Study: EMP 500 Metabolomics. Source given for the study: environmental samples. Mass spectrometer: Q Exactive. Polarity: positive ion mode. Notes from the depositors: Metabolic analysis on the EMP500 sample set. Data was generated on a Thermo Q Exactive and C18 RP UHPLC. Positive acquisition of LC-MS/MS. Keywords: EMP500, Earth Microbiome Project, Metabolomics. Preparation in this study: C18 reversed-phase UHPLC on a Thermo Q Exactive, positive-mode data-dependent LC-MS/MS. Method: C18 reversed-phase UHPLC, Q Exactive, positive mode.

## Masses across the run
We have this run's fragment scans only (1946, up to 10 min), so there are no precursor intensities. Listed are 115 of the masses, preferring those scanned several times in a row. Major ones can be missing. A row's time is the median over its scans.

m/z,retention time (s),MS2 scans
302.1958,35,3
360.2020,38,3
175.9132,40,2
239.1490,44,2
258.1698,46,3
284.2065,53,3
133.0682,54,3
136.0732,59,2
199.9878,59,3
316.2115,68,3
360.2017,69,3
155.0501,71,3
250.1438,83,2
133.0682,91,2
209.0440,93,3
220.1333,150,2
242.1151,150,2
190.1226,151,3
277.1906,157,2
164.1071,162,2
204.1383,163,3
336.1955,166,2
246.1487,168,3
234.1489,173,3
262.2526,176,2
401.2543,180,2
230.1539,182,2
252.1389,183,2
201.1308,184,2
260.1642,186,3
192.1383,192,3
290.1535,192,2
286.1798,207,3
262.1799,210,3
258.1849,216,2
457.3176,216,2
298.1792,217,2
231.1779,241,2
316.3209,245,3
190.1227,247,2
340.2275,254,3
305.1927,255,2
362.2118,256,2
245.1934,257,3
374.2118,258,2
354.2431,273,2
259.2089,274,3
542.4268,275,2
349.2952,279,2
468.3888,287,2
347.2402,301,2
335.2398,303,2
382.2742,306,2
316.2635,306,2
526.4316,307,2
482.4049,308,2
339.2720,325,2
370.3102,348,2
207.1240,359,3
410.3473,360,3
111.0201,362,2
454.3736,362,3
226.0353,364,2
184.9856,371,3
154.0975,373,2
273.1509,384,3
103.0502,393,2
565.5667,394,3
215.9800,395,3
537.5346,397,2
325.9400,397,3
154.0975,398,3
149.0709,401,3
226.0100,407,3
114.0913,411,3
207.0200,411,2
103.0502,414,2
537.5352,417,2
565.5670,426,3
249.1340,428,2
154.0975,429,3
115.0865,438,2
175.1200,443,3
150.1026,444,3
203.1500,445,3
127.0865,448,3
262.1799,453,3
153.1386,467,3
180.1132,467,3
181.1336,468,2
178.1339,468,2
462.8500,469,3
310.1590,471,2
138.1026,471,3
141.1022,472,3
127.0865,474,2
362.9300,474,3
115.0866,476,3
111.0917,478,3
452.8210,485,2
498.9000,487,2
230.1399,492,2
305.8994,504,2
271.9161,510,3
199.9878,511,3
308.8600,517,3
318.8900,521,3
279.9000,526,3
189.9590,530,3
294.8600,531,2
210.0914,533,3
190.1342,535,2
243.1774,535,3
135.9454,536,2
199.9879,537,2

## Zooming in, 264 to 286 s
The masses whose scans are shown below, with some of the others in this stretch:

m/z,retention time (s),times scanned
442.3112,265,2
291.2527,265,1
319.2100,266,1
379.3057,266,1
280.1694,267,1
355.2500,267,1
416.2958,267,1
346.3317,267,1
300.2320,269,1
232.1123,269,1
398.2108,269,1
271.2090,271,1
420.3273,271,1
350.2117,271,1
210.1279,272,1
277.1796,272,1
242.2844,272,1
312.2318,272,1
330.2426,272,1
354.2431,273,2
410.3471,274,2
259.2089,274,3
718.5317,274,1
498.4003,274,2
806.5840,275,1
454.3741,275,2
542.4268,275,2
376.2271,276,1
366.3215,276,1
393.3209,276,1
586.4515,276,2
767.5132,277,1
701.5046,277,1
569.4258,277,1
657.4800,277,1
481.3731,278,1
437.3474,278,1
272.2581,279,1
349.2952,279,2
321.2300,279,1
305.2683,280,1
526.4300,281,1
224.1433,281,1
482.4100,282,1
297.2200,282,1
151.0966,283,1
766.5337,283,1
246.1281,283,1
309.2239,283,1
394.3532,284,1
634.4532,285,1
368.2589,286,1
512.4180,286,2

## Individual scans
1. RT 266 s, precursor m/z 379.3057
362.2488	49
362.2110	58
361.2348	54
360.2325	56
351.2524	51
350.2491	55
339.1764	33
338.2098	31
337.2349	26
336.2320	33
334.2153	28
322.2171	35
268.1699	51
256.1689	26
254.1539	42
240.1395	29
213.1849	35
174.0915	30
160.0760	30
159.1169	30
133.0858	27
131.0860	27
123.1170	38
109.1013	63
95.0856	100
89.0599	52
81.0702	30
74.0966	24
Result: Fragments with one fitting formula: 159.1169 C12H15+, 131.0860 C10H11+, 123.1170 C9H15+, 109.1013 C8H13+, 95.0856 C7H11+, 89.0599 C4H9O2+, 81.0702 C6H9+, 74.0966 C4H12N+. Possible markers: 89.0599 (polyethylene glycol unit). No formula scored well. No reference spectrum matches.

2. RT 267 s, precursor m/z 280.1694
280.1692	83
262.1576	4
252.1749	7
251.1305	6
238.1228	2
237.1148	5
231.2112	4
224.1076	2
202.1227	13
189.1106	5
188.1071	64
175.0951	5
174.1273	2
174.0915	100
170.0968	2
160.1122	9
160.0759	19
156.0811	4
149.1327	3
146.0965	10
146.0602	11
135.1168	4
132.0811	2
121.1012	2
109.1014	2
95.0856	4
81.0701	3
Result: The ion is C19H22NO+.
Peak assignments: 146.0602: C9H8NO+ (C10H14 lost); 146.0965: C10H12N+ (C9H10O lost); 160.0759: C10H10NO+ (C9H12 lost); 160.1122: C11H14N+ (C8H8O lost); 174.0915: C11H12NO+ (C8H10 lost); 188.1071: C12H14NO+ (C7H8 lost); 202.1227: C13H16NO+ (C6H6 lost); 252.1749: C18H22N+ (CO lost); 280.1692: C19H22NO+ precursor

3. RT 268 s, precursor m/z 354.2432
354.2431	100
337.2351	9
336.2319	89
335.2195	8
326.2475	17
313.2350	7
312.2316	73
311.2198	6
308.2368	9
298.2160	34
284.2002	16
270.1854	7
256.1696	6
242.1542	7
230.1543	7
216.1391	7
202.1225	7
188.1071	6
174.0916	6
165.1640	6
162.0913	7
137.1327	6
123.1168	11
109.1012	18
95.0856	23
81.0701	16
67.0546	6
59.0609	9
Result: The ion is C23H32NO2+.
Peak assignments: 67.0546: C5H7+; 81.0701: C6H9+; 95.0856: C7H11+; 109.1012: C8H13+; 123.1168: C9H15+; 137.1327: C10H17+; 162.0913: C10H12NO+ (C13H20O lost); 165.1640: C12H21+ (C11H11NO2 lost); 174.0916: C11H12NO+ (C12H20O lost); 188.1071: C12H14NO+ (C11H18O lost); 202.1225: C13H16NO+ (C10H16O lost); 216.1391: C14H18NO+ (C9H14O lost); 230.1543: C15H20NO+ (C8H12O lost); 242.1542: C16H20NO+ (C7H12O lost); 256.1696: C17H22NO+ (C6H10O lost); 270.1854: C18H24NO+ (C5H8O lost); 284.2002: C19H26NO+ (C4H6O lost); 298.2160: C20H28NO+ (C3H4O lost); 308.2368: C22H30N+ (CH2O2 lost); 312.2316: C21H30NO+ (C2H2O lost); 326.2475: C22H32NO+ (CO lost); 336.2319: C23H30NO+ (H2O lost); 354.2431: C23H32NO2+ precursor

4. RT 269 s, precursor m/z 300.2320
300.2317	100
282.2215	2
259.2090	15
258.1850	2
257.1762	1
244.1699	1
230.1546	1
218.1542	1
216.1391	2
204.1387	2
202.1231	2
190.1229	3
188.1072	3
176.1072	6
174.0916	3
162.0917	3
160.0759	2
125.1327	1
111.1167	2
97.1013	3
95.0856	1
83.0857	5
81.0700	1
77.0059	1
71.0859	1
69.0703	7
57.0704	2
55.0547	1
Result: Best ion formula, uncertain: C20H30NO+.
Peak assignments: 55.0547: C4H7+; 57.0704: C4H9+; 69.0703: C5H9+; 71.0859: C5H11+; 81.0700: C6H9+; 83.0857: C6H11+; 95.0856: C7H11+; 97.1013: C7H13+; 111.1167: C8H15+ (C12H15NO lost); 125.1327: C9H17+ (C11H13NO lost); 160.0759: C10H10NO+ (C10H20 lost); 162.0917: C10H12NO+ (C10H18 lost); 174.0916: C11H12NO+ (C9H18 lost); 176.1072: C11H14NO+ (C9H16 lost); 188.1072: C12H14NO+ (C8H16 lost); 190.1229: C12H16NO+ (C8H14 lost); 202.1231: C13H16NO+ (C7H14 lost); 204.1387: C13H18NO+ (C7H12 lost); 216.1391: C14H18NO+ (C6H12 lost); 218.1542: C14H20NO+ (C6H10 lost); 230.1546: C15H20NO+ (C5H10 lost); 244.1699: C16H22NO+ (C4H8 lost); 258.1850: C17H24NO+ (C3H6 lost); 282.2215: C20H28N+ (H2O lost); 300.2317: C20H30NO+ precursor

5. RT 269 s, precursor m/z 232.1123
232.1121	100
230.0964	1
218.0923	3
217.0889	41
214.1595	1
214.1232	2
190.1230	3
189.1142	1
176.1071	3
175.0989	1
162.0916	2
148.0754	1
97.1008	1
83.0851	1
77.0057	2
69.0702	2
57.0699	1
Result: Ion C17H14N+, likely [M+H]+ of C17H13N; structure open. Likely class: Indoles and derivatives.
Peak assignments: 217.0889: C16H11N+•; 232.1121: C17H14N+ precursor

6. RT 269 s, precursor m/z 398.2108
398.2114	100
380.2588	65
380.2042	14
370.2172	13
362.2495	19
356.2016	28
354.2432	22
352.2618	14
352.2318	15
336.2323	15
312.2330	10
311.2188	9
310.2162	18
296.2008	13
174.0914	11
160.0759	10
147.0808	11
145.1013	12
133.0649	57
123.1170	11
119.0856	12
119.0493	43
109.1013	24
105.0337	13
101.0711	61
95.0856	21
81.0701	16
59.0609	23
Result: Best ion formula, uncertain: C25H29NNaO2+. This ion alone may not settle the call.
Peak assignments: 81.0701: C6H9+; 95.0856: C7H11+; 105.0337: C7H5O+; 109.1013: C8H13+; 119.0493: C8H7O+; 119.0856: C9H11+; 123.1170: C9H15+; 133.0649: C9H9O+; 145.1013: C11H13+; 147.0808: C10H11O+; 160.0759: C10H10NO+; 174.0914: C11H12NO+; 296.2008: C20H26NO+ (C5H3NaO lost); 310.2162: C21H28NO+ (C4HNaO lost); 356.2016: C25H26NO+; 398.2114: C25H29NNaO2+ precursor

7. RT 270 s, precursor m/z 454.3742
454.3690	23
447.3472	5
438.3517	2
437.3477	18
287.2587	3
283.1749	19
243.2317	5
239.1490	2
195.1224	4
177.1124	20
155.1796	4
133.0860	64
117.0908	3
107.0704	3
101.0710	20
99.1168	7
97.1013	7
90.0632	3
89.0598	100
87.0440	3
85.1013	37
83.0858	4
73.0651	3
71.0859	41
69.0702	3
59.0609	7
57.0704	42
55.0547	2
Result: [M+NH4]+ of C23H48O7; a weak lead is CCCCCCCCCCCOCCOCCOCCOCCOCCOCCO or something close to it. Likely class: Organooxygen compounds.
Peak assignments: 57.0704: C4H9+; 71.0859: C5H11+; 85.1013: C6H13+; 89.0598: C4H9O2+; 97.1013: C7H13+; 99.1168: C7H15+; 133.0860: C6H13O3+; 177.1124: C8H17O4+; 243.2317: C15H31O2+; 283.1749: C12H27O7+ (C11H25N lost); 437.3477: C23H49O7+ (NH3 lost); 454.3690: C23H52NO7+ precursor

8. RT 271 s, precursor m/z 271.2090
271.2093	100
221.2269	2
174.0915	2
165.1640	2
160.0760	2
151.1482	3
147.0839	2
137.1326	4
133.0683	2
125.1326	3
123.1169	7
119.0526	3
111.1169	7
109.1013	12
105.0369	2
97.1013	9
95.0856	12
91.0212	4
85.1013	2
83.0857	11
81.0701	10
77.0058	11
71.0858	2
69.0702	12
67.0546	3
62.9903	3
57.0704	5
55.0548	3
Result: The ion is C16H31OS+.
Peak assignments: 55.0548: C4H7+; 57.0704: C4H9+; 62.9903: CH3OS+; 67.0546: C5H7+; 69.0702: C5H9+; 71.0858: C5H11+; 77.0058: C2H5OS+ (C14H26 lost); 81.0701: C6H9+ (C10H22OS lost); 83.0857: C6H11+ (C10H20OS lost); 85.1013: C6H13+ (C10H18OS lost); 91.0212: C3H7OS+ (C13H24 lost); 95.0856: C7H11+ (C9H20OS lost); 97.1013: C7H13+ (C9H18OS lost); 105.0369: C4H9OS+ (C12H22 lost); 109.1013: C8H13+ (C8H18OS lost); 111.1169: C8H15+ (C8H16OS lost); 119.0526: C5H11OS+ (C11H20 lost); 123.1169: C9H15+ (C7H16OS lost); 125.1326: C9H17+ (C7H14OS lost); 133.0683: C6H13OS+ (C10H18 lost); 137.1326: C10H17+ (C6H14OS lost); 147.0839: C7H15OS+ (C9H16 lost); 151.1482: C11H19+ (C5H12OS lost); 165.1640: C12H21+ (C4H10OS lost); 221.2269: C16H29+ (H2OS lost); 271.2093: C16H31OS+ precursor

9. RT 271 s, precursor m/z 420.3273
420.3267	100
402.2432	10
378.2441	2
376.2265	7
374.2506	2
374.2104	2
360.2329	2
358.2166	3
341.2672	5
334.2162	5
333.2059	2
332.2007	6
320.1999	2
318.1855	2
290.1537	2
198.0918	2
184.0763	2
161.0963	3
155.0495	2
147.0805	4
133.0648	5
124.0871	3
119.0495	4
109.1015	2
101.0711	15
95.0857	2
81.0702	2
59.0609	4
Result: Fragments with one fitting formula: 109.1015 C8H13+, 101.0711 C4H9N2O+, 95.0857 C7H11+, 81.0702 C6H9+, 59.0609 C2H7N2+. No formula scored well. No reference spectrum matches.

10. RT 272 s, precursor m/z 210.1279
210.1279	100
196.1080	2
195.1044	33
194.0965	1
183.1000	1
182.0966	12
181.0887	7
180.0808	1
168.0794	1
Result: Ion C15H16N+, likely [M+H]+ of C15H15N; structure open. Likely class: Indoles and derivatives.
Peak assignments: 181.0887: C13H11N+•; 182.0966: C13H12N+ (C2H4 lost); 195.1044: C14H13N+•; 210.1279: C15H16N+ precursor

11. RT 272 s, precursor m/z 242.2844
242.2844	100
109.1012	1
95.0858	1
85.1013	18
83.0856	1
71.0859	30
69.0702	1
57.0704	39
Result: The ion is C16H36N+. Likely class: Organonitrogen compounds.
Peak assignments: 57.0704: C4H9+ (C12H27N lost); 71.0859: C5H11+ (C11H25N lost); 85.1013: C6H13+ (C10H23N lost); 242.2844: C16H36N+ precursor

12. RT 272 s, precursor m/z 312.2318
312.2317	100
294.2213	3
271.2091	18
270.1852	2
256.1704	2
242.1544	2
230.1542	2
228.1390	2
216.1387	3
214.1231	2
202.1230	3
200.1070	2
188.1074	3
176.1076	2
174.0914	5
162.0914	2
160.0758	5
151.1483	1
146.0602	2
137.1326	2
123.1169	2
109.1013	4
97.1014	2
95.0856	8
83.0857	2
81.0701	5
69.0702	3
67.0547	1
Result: Best ion formula, uncertain: C21H30NO+.
Peak assignments: 67.0547: C5H7+; 69.0702: C5H9+; 81.0701: C6H9+; 83.0857: C6H11+; 95.0856: C7H11+; 97.1014: C7H13+; 109.1013: C8H13+; 123.1169: C9H15+ (C12H15NO lost); 137.1326: C10H17+ (C11H13NO lost); 146.0602: C9H8NO+ (C12H22 lost); 151.1483: C11H19+ (C10H11NO lost); 160.0758: C10H10NO+ (C11H20 lost); 162.0914: C10H12NO+ (C11H18 lost); 174.0914: C11H12NO+ (C10H18 lost); 176.1076: C11H14NO+ (C10H16 lost); 188.1074: C12H14NO+ (C9H16 lost); 200.1070: C13H14NO+ (C8H16 lost); 202.1230: C13H16NO+ (C8H14 lost); 214.1231: C14H16NO+ (C7H14 lost); 216.1387: C14H18NO+ (C7H12 lost); 228.1390: C15H18NO+ (C6H12 lost); 230.1542: C15H20NO+ (C6H10 lost); 242.1544: C16H20NO+ (C5H10 lost); 256.1704: C17H22NO+ (C4H8 lost); 270.1852: C18H24NO+ (C3H6 lost); 294.2213: C21H28N+ (H2O lost); 312.2317: C21H30NO+ precursor

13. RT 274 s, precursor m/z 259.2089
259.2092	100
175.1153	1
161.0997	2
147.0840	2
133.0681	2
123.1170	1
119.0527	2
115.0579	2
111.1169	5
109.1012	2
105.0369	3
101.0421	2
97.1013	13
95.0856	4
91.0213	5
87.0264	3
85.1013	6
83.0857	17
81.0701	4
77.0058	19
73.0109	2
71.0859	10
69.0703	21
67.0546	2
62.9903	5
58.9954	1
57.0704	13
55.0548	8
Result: Best ion formula, uncertain: C15H31OS+.
Chance of each structure for C15H30OS [M+H]+: 1-sulfinylpentadecane, CCCCCCCCCCCCCCC=S=O 0.10; something else 0.90
Peak assignments: 55.0548: C4H7+; 57.0704: C4H9+; 58.9954: C2H3S+; 62.9903: CH3OS+ (C14H28 lost); 67.0546: C5H7+; 69.0703: C5H9+ (C10H22OS lost); 71.0859: C5H11+ (C10H20OS lost); 73.0109: C3H5S+ (C12H26O lost); 77.0058: C2H5OS+ (C13H26 lost); 81.0701: C6H9+; 83.0857: C6H11+ (C9H20OS lost); 85.1013: C6H13+ (C9H18OS lost); 87.0264: C4H7S+ (C11H24O lost); 91.0213: C3H7OS+ (C12H24 lost); 95.0856: C7H11+; 97.1013: C7H13+ (C8H18OS lost); 101.0421: C5H9S+ (C10H22O lost); 105.0369: C4H9OS+ (C11H22 lost); 109.1012: C8H13+; 111.1169: C8H15+ (C7H16OS lost); 115.0579: C6H11S+ (C9H20O lost); 119.0527: C5H11OS+ (C10H20 lost); 123.1170: C9H15+; 133.0681: C6H13OS+ (C9H18 lost); 147.0840: C7H15OS+ (C8H16 lost); 161.0997: C8H17OS+ (C7H14 lost); 175.1153: C9H19OS+ (C6H12 lost); 259.2092: C15H31OS+ precursor

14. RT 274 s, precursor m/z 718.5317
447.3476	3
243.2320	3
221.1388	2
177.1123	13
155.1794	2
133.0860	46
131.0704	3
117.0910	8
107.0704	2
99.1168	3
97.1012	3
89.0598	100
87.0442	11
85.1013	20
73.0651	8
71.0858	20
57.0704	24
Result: Ion C35H76NO13+, likely [M+NH4]+ of C35H72O13; structure open. Likely class: Organooxygen compounds.
Chance of each structure for C35H72O13 [M+NH4]+: CCCCCCCCCCCOCCOCCOCCOCCOCCOCCOCCOCCOCCOCCOCCOCCO 0.48; something else 0.52
Peak assignments: 57.0704: C4H9+; 71.0858: C5H11+; 73.0651: C4H9O+; 85.1013: C6H13+; 87.0442: C4H7O2+; 89.0598: C4H9O2+; 117.0910: C6H13O2+; 133.0860: C6H13O3+; 177.1123: C8H17O4+

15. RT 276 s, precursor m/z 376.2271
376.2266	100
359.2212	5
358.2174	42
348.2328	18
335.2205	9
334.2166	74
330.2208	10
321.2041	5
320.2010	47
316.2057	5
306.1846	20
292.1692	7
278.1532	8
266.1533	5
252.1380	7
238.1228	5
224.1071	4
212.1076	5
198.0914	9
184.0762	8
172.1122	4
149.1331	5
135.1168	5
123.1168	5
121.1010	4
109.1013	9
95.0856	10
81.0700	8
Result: The ion is C25H30NO2+.
Peak assignments: 81.0700: C6H9+; 95.0856: C7H11+; 109.1013: C8H13+; 121.1010: C9H13+; 123.1168: C9H15+; 135.1168: C10H15+; 149.1331: C11H17+; 172.1122: C12H14N+; 184.0762: C12H10NO+ (C13H20O lost); 198.0914: C13H12NO+ (C12H18O lost); 212.1076: C14H14NO+ (C11H16O lost); 224.1071: C15H14NO+ (C10H16O lost); 238.1228: C16H16NO+ (C9H14O lost); 252.1380: C17H18NO+ (C8H12O lost); 266.1533: C18H20NO+ (C7H10O lost); 278.1532: C19H20NO+ (C6H10O lost); 292.1692: C20H22NO+ (C5H8O lost); 306.1846: C21H24NO+ (C4H6O lost); 316.2057: C23H26N+ (C2H4O2 lost); 320.2010: C22H26NO+ (C3H4O lost); 330.2208: C24H28N+ (CH2O2 lost); 334.2166: C23H28NO+ (C2H2O lost); 348.2328: C24H30NO+ (CO lost); 358.2174: C25H28NO+ (H2O lost); 376.2266: C25H30NO2+ precursor

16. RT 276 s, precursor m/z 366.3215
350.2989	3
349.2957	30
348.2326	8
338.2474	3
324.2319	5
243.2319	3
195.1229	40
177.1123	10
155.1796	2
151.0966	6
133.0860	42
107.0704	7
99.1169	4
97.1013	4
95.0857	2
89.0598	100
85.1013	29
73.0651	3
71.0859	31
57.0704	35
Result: Ion C19H44NO5+, likely [M+NH4]+ of C19H40O5; structure open. Likely class: Organooxygen compounds.
Chance of each structure for C19H40O5 [M+NH4]+: 2-[2-[2-(2-undecoxyethoxy)ethoxy]ethoxy]ethanol, CCCCCCCCCCCOCCOCCOCCOCCO 0.50; 2-[2-[2-[2-(9-methyldecoxy)ethoxy]ethoxy]ethoxy]ethanol, CC(C)CCCCCCCCOCCOCCOCCOCCO 0.04; something else 0.46
Peak assignments: 57.0704: C4H9+; 71.0859: C5H11+; 85.1013: C6H13+; 99.1169: C7H15+; 107.0704: C4H11O3+; 151.0966: C6H15O4+; 195.1229: C8H19O5+ (C11H25N lost); 349.2957: C19H41O5+ (NH3 lost)

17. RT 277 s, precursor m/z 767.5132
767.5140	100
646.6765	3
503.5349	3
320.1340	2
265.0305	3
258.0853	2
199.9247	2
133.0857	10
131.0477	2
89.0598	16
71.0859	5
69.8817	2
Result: Ion C37H76NaO14+, likely [M+Na]+ of C37H76O14; structure open. Likely class: Organooxygen compounds. This ion alone may not settle the call.
Peak assignments: 71.0859: C5H11+; 89.0598: C4H9O2+; 133.0857: C6H13O3+; 767.5140: C37H76NaO14+ precursor

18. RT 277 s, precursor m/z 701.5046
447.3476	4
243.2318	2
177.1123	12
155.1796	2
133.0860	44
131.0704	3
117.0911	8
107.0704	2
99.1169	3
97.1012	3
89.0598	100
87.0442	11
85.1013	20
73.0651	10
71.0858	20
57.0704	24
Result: Elutes with scan 14, and together they fit one molecule, C35H72O13, as [M+NH4]+ there and [M+H]+ here. That would make the ion C35H73O13+.
Chance of each structure for C35H72O13 [M+H]+: CCCCCCCCCCCOCCOCCOCCOCCOCCOCCOCCOCCOCCOCCOCCOCCO 0.48; something else 0.52
Peak assignments: 57.0704: C4H9+; 71.0858: C5H11+; 73.0651: C4H9O+; 85.1013: C6H13+; 87.0442: C4H7O2+; 89.0598: C4H9O2+; 117.0911: C6H13O2+; 133.0860: C6H13O3+; 177.1123: C8H17O4+

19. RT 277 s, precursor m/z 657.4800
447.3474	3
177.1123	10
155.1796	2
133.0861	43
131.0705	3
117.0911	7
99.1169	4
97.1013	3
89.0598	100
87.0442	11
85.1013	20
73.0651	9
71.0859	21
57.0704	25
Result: [M+H]+ of C33H68O12; a weak lead is CCCCCCCCCCCOCCOCCOCCOCCOCCOCCOCCOCCOCCOCCOCCO or something close to it. Likely class: Organooxygen compounds.
Peak assignments: 57.0704: C4H9+; 71.0859: C5H11+; 73.0651: C4H9O+; 85.1013: C6H13+; 87.0442: C4H7O2+; 89.0598: C4H9O2+; 117.0911: C6H13O2+; 133.0861: C6H13O3+; 177.1123: C8H17O4+

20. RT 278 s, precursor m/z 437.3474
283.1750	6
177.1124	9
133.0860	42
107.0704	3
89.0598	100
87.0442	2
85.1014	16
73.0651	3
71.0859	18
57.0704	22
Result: Comes out with scan 7, and together they fit one molecule, C23H48O7, as [M+NH4]+ there and [M+H]+ here. [M+H]+ of C23H48O7; a weak lead is CCCCCCCCCCCOCCOCCOCCOCCOCCOCCO or something close to it.
Peak assignments: 57.0704: C4H9+; 71.0859: C5H11+; 85.1014: C6H13+; 89.0598: C4H9O2+; 133.0860: C6H13O3+; 177.1124: C8H17O4+; 283.1750: C12H27O7+ (C11H22 lost)

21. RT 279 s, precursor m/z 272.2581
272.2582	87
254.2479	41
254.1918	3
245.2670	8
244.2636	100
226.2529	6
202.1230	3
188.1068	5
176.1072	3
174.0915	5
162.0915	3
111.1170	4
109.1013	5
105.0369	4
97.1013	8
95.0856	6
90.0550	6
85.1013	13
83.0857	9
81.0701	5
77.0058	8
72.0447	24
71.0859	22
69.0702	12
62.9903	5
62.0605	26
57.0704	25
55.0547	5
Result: The ion is C16H34NO2+.
Peak assignments: 55.0547: C4H7+; 57.0704: C4H9+; 62.0605: C2H8NO+; 69.0702: C5H9+; 71.0859: C5H11+; 72.0447: C3H6NO+; 81.0701: C6H9+; 83.0857: C6H11+ (C10H23NO2 lost); 85.1013: C6H13+ (C10H21NO2 lost); 90.0550: C3H8NO2+ (C13H26 lost); 95.0856: C7H11+; 97.1013: C7H13+ (C9H21NO2 lost); 109.1013: C8H13+; 111.1170: C8H15+ (C8H19NO2 lost); 226.2529: C15H32N+ (CH2O2 lost); 244.2636: C15H34NO+ (CO lost); 254.2479: C16H32NO+ (H2O lost); 272.2582: C16H34NO2+ precursor

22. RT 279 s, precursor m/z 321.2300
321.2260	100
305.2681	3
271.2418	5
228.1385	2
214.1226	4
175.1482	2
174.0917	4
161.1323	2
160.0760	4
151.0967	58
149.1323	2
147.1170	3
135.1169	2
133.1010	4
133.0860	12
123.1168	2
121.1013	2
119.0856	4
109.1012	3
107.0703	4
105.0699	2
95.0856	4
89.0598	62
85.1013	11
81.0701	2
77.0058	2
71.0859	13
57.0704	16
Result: Fragments with one fitting formula: 133.1010 C10H13+, 119.0856 C9H11+, 109.1012 C8H13+, 107.0703 C4H11O3+, 95.0856 C7H11+, 89.0598 C4H9O2+, 85.1013 C6H13+, 71.0859 C5H11+, 57.0704 C4H9+. Possible markers: 89.0598 (polyethylene glycol unit). No formula scored well. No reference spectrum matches.

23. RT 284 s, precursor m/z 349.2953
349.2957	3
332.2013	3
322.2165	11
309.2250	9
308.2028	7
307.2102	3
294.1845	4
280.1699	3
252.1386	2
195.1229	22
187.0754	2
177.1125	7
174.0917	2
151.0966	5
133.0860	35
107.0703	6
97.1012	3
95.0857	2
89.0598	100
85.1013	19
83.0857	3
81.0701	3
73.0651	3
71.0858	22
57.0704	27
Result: Appears at about the same time as scan 16, and the two masses fit one molecule, C19H40O5, as [M+NH4]+ there and [M+H]+ here. [M+H]+ of C19H40O5; probably 2-[2-[2-(2-undecoxyethoxy)ethoxy]ethoxy]ethanol, CCCCCCCCCCCOCCOCCOCCOCCO or a near isomer.
Peak assignments: 57.0704: C4H9+; 71.0858: C5H11+; 85.1013: C6H13+; 107.0703: C4H11O3+; 151.0966: C6H15O4+ (C13H26O lost); 195.1229: C8H19O5+ (C11H22 lost); 349.2957: C19H41O5+ precursor

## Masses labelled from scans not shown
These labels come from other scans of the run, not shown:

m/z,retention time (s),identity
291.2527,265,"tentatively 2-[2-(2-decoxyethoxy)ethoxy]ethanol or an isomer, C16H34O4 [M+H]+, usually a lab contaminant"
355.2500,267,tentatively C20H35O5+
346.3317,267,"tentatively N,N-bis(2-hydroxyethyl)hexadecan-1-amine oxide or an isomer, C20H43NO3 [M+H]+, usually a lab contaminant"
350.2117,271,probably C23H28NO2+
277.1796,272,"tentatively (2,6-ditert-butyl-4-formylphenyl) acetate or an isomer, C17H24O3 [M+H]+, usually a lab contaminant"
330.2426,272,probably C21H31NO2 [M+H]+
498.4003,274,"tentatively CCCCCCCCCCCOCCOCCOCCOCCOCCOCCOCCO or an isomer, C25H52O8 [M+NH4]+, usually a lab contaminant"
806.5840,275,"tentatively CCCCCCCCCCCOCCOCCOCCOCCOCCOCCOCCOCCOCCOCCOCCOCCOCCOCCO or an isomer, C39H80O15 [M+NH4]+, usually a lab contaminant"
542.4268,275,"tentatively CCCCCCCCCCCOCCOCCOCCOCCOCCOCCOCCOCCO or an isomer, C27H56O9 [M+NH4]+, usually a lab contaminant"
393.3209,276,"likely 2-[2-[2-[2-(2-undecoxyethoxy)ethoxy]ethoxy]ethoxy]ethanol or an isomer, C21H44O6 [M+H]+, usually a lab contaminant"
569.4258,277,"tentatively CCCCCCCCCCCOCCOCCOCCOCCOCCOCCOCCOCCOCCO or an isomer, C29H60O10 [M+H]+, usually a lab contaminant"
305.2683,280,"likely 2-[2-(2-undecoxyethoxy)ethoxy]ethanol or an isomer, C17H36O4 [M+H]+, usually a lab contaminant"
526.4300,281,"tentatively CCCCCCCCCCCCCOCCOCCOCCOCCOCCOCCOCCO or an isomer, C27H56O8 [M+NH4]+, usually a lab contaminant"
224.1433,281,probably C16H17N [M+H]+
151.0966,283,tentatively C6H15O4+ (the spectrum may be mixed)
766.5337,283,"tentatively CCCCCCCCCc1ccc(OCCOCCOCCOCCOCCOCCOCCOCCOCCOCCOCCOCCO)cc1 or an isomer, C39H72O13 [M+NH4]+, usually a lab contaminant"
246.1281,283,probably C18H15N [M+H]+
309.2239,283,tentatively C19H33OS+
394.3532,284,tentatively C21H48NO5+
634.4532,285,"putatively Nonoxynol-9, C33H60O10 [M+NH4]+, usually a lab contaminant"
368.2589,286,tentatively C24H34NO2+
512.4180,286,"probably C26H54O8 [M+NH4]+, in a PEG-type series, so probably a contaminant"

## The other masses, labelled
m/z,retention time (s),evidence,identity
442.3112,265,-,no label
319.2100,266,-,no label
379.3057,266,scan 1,no label
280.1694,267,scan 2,C19H22NO+
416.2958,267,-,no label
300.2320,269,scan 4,tentatively C20H30NO+
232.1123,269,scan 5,probably C17H13N [M+H]+
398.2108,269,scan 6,tentatively C25H29NNaO2+
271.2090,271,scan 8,C16H31OS+
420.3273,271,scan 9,no label
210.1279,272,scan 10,probably C15H15N [M+H]+
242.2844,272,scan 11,C16H36N+
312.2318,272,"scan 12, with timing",probably [M+H-H2O]+ of the molecule that gives 330.2426 (C21H31NO2)
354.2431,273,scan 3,C23H32NO2+
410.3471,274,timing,"probably [M+NH4]+ of the molecule that gives 393.3209 (C21H44O6), usually a lab contaminant"
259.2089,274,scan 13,tentatively C15H31OS+
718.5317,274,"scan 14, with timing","probably [M+NH4]+ of the molecule that gives 701.5046 (C35H72O13), in a PEG-type series, so probably a contaminant"
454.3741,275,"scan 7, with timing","probably [M+NH4]+ of the molecule that gives 437.3474 (tentatively CCCCCCCCCCCOCCOCCOCCOCCOCCOCCO or an isomer), usually a lab contaminant"
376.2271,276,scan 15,C25H30NO2+
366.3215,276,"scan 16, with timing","probably [M+NH4]+ of the molecule that gives 349.2952 (C19H40O5), usually a lab contaminant"
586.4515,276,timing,"probably [M+NH4]+ of the molecule that gives 569.4258 (tentatively CCCCCCCCCCCOCCOCCOCCOCCOCCOCCOCCOCCOCCO or an isomer), usually a lab contaminant"
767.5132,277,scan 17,probably C37H76O14 [M+Na]+
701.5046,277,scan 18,"probably C35H72O13 [M+H]+, in a PEG-type series, so probably a contaminant"
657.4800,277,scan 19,"tentatively CCCCCCCCCCCOCCOCCOCCOCCOCCOCCOCCOCCOCCOCCOCCO or an isomer, C33H68O12 [M+H]+, usually a lab contaminant"
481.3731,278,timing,"probably [M+H]+ of the molecule that gives 498.4003 (tentatively CCCCCCCCCCCOCCOCCOCCOCCOCCOCCOCCO or an isomer), usually a lab contaminant"
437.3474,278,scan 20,"tentatively CCCCCCCCCCCOCCOCCOCCOCCOCCOCCO or an isomer, C23H48O7 [M+H]+, usually a lab contaminant"
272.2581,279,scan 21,C16H34NO2+
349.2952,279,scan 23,"likely 2-[2-[2-(2-undecoxyethoxy)ethoxy]ethoxy]ethanol or an isomer, C19H40O5 [M+H]+, usually a lab contaminant"
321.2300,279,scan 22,no label
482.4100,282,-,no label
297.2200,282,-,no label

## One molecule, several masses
- At 272 s, 2 masses probably come from one molecule, C21H31NO2: 330.2426 [M+H]+ and 312.2318 [M+H-H2O]+.
- At 274 s, 2 masses probably come from one molecule, tentatively CCCCCCCCCCCOCCOCCOCCOCCOCCOCCOCCO or an isomer (C25H52O8), usually a lab contaminant: 498.4003 [M+NH4]+ and 481.3731 [M+H]+.
- At 276 s, 2 masses probably come from one molecule, likely 2-[2-[2-[2-(2-undecoxyethoxy)ethoxy]ethoxy]ethoxy]ethanol or an isomer (C21H44O6), usually a lab contaminant: 393.3209 [M+H]+ and 410.3471 [M+NH4]+.
- At 277 s, 2 masses probably come from one molecule, C35H72O13, in a PEG-type series, so probably a contaminant: 701.5046 [M+H]+ and 718.5317 [M+NH4]+.
- At 277 s, 2 masses probably come from one molecule, tentatively CCCCCCCCCCCOCCOCCOCCOCCOCCOCCOCCOCCOCCO or an isomer (C29H60O10), usually a lab contaminant: 569.4258 [M+H]+ and 586.4515 [M+NH4]+.
- At 278 s, 2 masses probably come from one molecule, tentatively CCCCCCCCCCCOCCOCCOCCOCCOCCOCCO or an isomer (C23H48O7), usually a lab contaminant: 437.3474 [M+H]+ and 454.3741 [M+NH4]+.
- At 279 s, 2 masses probably come from one molecule, likely 2-[2-[2-(2-undecoxyethoxy)ethoxy]ethoxy]ethanol or an isomer (C19H40O5), usually a lab contaminant: 349.2952 [M+H]+ and 366.3215 [M+NH4]+.